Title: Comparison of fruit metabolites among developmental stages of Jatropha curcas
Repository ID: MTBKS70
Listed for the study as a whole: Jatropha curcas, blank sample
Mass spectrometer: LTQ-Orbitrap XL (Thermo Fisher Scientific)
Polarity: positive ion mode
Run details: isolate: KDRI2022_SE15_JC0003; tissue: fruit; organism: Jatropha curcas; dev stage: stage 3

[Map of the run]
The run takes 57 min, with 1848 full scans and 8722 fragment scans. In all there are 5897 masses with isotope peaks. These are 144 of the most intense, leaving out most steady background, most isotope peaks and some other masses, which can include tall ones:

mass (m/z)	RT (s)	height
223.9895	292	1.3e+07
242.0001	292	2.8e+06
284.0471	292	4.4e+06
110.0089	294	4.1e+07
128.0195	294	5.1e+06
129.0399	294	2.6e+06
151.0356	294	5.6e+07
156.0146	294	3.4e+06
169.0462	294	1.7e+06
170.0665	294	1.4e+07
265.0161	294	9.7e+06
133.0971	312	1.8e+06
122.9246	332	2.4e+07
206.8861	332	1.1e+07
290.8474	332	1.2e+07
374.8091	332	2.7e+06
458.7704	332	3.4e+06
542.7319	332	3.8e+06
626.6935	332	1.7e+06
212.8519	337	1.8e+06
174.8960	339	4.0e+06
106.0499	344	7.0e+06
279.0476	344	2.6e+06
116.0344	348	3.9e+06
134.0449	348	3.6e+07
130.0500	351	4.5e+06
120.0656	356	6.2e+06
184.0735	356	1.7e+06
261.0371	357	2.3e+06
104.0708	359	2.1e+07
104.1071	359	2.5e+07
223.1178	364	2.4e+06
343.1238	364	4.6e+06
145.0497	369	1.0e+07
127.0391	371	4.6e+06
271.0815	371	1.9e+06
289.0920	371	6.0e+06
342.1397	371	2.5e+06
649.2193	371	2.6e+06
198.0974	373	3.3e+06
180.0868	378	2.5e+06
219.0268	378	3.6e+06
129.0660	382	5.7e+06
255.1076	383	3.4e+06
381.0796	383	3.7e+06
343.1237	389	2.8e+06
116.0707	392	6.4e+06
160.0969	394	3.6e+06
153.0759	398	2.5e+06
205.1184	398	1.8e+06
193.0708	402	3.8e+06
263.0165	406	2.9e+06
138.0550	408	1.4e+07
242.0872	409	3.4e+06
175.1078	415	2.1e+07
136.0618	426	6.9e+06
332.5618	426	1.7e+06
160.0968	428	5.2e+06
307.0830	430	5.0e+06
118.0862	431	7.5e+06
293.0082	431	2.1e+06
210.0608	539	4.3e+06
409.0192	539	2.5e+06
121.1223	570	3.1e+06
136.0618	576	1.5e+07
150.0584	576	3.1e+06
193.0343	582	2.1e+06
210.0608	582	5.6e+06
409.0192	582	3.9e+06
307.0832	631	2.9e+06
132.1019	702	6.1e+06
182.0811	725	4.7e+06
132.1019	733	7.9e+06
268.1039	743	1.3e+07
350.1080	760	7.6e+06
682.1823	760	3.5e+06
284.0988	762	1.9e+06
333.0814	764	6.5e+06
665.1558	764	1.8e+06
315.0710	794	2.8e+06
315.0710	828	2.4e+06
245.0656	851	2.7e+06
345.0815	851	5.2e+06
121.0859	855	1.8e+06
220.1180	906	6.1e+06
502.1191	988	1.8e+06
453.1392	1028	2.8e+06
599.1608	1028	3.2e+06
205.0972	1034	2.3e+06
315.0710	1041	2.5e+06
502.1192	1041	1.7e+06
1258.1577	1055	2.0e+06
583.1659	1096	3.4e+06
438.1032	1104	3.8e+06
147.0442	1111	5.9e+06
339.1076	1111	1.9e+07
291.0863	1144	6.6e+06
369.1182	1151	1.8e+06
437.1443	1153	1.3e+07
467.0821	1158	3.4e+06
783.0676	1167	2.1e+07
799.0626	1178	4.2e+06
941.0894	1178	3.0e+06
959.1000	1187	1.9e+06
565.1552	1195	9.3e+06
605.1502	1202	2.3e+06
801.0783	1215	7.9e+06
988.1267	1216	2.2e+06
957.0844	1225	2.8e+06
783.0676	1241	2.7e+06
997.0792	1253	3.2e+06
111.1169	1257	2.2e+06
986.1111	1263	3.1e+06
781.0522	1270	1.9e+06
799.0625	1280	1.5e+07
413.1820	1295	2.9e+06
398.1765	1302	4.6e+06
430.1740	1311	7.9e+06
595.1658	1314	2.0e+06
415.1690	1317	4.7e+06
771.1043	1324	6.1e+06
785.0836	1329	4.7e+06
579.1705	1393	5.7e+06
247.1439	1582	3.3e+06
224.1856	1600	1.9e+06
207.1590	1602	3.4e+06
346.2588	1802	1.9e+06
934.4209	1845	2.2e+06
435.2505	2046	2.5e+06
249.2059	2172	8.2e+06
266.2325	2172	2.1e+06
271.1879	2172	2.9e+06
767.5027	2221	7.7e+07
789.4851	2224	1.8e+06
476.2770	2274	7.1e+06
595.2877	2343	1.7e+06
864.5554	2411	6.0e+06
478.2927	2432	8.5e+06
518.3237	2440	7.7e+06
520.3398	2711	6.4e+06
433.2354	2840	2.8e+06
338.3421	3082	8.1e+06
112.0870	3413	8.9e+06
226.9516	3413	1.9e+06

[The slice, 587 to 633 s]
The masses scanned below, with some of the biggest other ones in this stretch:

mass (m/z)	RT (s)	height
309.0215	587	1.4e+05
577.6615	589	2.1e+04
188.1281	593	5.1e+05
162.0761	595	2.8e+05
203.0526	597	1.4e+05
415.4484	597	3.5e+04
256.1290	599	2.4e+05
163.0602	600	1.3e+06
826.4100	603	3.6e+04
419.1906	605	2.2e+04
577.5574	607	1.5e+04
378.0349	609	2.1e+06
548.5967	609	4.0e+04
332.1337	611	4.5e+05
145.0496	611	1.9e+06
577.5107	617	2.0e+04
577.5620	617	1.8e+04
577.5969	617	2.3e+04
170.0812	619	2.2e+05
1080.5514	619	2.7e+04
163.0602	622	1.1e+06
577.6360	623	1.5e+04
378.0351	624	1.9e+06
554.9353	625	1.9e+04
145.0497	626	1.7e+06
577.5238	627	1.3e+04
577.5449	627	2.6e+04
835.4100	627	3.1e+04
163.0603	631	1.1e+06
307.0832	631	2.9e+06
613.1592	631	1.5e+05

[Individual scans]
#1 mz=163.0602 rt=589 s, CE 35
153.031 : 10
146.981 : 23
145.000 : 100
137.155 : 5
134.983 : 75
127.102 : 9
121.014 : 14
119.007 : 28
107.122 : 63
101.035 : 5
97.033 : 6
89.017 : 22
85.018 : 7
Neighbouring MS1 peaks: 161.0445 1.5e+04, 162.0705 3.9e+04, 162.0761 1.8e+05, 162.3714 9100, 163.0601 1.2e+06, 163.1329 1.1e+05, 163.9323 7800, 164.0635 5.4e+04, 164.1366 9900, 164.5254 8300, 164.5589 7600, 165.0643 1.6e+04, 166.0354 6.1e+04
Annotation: Ion formula probably C6H11O5+. Another ion of the same compound would help confirm this. Some main peaks are unassigned, so the spectrum may be mixed.

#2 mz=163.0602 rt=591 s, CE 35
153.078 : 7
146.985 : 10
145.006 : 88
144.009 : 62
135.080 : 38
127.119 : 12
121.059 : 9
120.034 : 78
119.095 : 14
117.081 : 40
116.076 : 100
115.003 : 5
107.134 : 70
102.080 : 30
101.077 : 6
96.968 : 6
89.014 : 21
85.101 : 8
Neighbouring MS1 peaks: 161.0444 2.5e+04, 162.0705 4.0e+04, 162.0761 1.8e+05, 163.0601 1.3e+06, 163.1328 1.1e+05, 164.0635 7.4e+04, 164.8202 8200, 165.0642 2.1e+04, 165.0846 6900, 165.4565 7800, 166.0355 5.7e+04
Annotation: Ion formula probably C6H11O5+. Another ion of the same compound would help confirm this. Some main peaks are unassigned, so the spectrum may be mixed.

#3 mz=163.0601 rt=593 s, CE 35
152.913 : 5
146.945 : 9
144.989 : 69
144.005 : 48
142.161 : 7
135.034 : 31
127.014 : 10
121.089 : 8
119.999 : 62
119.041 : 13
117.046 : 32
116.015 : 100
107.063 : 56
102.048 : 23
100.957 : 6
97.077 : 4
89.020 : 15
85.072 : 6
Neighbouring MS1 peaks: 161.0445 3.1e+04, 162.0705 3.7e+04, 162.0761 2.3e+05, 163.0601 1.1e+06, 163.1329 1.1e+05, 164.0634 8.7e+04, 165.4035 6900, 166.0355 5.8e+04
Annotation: Ion formula probably C6H11O5+. Another ion of the same compound would help confirm this. Some main peaks are unassigned, so the spectrum may be mixed.

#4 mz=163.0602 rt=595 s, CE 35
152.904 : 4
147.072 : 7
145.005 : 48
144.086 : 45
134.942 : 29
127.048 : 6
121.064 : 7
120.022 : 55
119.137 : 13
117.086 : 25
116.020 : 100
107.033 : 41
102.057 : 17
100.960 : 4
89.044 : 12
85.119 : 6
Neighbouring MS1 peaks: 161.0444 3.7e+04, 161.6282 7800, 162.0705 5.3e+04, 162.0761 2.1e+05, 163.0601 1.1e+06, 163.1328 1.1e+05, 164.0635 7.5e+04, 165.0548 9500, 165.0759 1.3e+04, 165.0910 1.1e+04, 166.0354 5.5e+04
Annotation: Ion formula probably C6H11O5+. Another ion of the same compound would help confirm this. Some main peaks are unassigned, so the spectrum may be mixed.

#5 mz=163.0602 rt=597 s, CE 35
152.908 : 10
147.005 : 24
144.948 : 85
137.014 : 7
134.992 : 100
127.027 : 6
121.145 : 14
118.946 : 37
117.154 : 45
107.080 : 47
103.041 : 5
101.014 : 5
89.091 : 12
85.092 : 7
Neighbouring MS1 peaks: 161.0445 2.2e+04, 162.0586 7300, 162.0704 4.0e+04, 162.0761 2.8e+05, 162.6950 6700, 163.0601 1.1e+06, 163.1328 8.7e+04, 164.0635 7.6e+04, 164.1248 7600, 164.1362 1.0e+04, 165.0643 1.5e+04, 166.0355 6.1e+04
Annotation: Ion formula probably C6H11O5+. A better scan would help confirm this. Some main peaks are unassigned, so the spectrum may be mixed.

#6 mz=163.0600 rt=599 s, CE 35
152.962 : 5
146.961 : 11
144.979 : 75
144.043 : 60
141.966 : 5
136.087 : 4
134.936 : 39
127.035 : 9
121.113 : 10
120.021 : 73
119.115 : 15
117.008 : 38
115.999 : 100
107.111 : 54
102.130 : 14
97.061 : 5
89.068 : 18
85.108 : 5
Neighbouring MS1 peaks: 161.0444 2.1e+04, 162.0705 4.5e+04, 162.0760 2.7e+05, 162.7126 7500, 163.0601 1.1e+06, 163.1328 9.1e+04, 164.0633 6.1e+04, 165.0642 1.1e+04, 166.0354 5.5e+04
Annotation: Ion formula probably C6H11O5+. A better scan would help confirm this. Some main peaks are unassigned, so the spectrum may be mixed.

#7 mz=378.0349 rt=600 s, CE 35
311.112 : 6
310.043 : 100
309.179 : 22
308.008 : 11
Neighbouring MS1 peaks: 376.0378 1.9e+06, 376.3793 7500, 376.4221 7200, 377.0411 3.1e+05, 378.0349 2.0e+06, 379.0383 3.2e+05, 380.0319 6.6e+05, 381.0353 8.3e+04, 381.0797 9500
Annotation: Likely inorganic or metal-containing ion. A better scan would help confirm this. (p = 0.78)

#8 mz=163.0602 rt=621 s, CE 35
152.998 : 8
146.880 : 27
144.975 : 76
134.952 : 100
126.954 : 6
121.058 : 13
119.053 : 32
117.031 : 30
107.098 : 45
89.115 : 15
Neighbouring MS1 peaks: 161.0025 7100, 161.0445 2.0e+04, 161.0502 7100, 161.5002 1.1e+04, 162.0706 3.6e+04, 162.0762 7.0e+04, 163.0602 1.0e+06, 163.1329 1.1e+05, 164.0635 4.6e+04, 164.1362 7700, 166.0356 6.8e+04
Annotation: Ion formula probably C6H11O5+. Another ion of the same compound would help confirm this. Some main peaks are unassigned, so the spectrum may be mixed.

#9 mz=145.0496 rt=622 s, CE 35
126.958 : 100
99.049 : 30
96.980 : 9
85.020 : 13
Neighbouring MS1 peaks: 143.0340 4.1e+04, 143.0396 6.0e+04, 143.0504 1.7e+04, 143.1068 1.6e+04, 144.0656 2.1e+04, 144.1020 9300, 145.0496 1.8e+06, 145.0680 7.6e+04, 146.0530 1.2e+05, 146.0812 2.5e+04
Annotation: Ion formula probably C6H9O4+. A better scan would help confirm this. Some main peaks are unassigned, so the spectrum may be mixed.

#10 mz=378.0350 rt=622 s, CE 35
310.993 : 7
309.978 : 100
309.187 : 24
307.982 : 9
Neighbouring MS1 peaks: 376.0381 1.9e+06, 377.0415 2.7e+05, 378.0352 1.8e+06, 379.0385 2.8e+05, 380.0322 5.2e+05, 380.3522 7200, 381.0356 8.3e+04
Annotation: Likely inorganic or metal-containing ion. A better scan would help confirm this. (p = 0.78)

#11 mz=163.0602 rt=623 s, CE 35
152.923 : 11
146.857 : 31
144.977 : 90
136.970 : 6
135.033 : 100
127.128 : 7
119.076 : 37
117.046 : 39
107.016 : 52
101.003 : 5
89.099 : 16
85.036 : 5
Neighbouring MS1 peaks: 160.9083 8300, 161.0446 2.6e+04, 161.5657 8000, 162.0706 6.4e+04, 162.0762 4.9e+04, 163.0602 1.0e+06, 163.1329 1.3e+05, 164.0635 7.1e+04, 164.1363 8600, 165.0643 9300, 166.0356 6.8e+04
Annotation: Ion formula probably C6H11O5+. Another ion of the same compound would help confirm this. Some main peaks are unassigned, so the spectrum may be mixed.

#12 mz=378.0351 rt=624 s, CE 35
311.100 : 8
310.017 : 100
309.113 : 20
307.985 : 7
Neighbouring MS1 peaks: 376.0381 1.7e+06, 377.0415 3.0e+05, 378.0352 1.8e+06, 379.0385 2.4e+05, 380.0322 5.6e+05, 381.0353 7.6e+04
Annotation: Likely inorganic or metal-containing ion. A better scan would help confirm this. (p = 0.78)

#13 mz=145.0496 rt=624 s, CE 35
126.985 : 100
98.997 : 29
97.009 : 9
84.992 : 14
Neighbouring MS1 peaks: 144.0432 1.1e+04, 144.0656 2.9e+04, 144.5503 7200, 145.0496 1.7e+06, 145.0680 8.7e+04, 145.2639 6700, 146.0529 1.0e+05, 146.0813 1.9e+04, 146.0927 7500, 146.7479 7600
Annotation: Ion formula probably C6H9O4+. A better scan would help confirm this. Some main peaks are unassigned, so the spectrum may be mixed.

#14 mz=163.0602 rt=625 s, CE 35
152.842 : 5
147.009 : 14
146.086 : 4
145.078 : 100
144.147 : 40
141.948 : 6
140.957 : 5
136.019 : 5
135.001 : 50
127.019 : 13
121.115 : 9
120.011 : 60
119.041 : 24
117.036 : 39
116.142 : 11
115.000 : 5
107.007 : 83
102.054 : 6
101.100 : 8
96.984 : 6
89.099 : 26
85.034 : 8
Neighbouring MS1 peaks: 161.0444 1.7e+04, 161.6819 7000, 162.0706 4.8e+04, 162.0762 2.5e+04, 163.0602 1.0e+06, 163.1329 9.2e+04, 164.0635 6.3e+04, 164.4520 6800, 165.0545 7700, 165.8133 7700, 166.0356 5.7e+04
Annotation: Ion formula probably C6H11O5+. Another ion of the same compound would help confirm this. Some main peaks are unassigned, so the spectrum may be mixed.

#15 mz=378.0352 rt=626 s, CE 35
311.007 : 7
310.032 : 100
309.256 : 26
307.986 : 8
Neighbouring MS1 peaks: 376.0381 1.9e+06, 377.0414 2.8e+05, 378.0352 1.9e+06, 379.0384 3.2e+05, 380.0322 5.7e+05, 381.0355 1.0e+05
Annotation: Likely inorganic or metal-containing ion. A better scan would help confirm this. (p = 0.78)

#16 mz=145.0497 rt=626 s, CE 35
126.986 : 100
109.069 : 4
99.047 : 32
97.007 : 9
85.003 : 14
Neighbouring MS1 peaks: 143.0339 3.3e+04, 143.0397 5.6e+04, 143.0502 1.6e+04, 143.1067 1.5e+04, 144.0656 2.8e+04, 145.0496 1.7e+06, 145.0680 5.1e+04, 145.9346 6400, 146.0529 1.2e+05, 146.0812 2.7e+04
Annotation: Ion formula probably C6H9O4+. A better scan would help confirm this. Some main peaks are unassigned, so the spectrum may be mixed.

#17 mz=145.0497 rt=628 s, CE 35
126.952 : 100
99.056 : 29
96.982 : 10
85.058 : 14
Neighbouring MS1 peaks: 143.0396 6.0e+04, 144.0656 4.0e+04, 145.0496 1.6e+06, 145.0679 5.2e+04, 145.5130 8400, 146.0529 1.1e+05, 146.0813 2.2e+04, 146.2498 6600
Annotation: Ion formula probably C6H9O4+. A better scan would help confirm this. Some main peaks are unassigned, so the spectrum may be mixed.

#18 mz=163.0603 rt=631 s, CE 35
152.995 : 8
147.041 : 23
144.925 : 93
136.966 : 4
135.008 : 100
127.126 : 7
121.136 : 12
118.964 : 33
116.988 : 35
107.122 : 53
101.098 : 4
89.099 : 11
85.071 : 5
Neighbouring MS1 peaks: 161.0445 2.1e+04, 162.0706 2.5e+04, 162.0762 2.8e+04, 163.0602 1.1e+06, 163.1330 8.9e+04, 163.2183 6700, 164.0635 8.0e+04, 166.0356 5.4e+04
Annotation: Ion formula C6H11O5+; adduct and structure open. Another ion of the same compound would help confirm this. Some main peaks are unassigned, so the spectrum may be mixed.

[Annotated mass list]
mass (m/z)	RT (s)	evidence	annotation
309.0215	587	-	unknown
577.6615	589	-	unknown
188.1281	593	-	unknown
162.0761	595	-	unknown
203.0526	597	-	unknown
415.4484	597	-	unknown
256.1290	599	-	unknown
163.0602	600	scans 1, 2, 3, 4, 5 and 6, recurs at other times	tentatively C6H11O5+ (the spectrum may be mixed) (perhaps background, or a peak's tail)
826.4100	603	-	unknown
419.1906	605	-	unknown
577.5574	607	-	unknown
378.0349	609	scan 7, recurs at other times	probably an inorganic or metal-containing ion (perhaps background, or a peak's tail)
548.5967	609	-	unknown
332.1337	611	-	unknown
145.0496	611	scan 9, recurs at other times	tentatively C6H9O4+ (the spectrum may be mixed) (perhaps background, or a peak's tail)
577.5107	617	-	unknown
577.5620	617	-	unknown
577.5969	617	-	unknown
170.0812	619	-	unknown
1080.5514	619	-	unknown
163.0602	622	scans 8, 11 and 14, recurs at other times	tentatively C6H11O5+ (the spectrum may be mixed) (perhaps background, or a peak's tail)
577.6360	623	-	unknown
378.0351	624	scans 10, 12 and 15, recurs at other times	probably an inorganic or metal-containing ion (perhaps background, or a peak's tail)
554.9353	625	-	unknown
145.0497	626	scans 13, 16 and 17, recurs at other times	tentatively C6H9O4+ (the spectrum may be mixed) (perhaps background, or a peak's tail)
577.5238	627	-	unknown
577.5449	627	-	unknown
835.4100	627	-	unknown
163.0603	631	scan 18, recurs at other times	probably C6H11O5+ (the spectrum may be mixed) (perhaps background, or a peak's tail)
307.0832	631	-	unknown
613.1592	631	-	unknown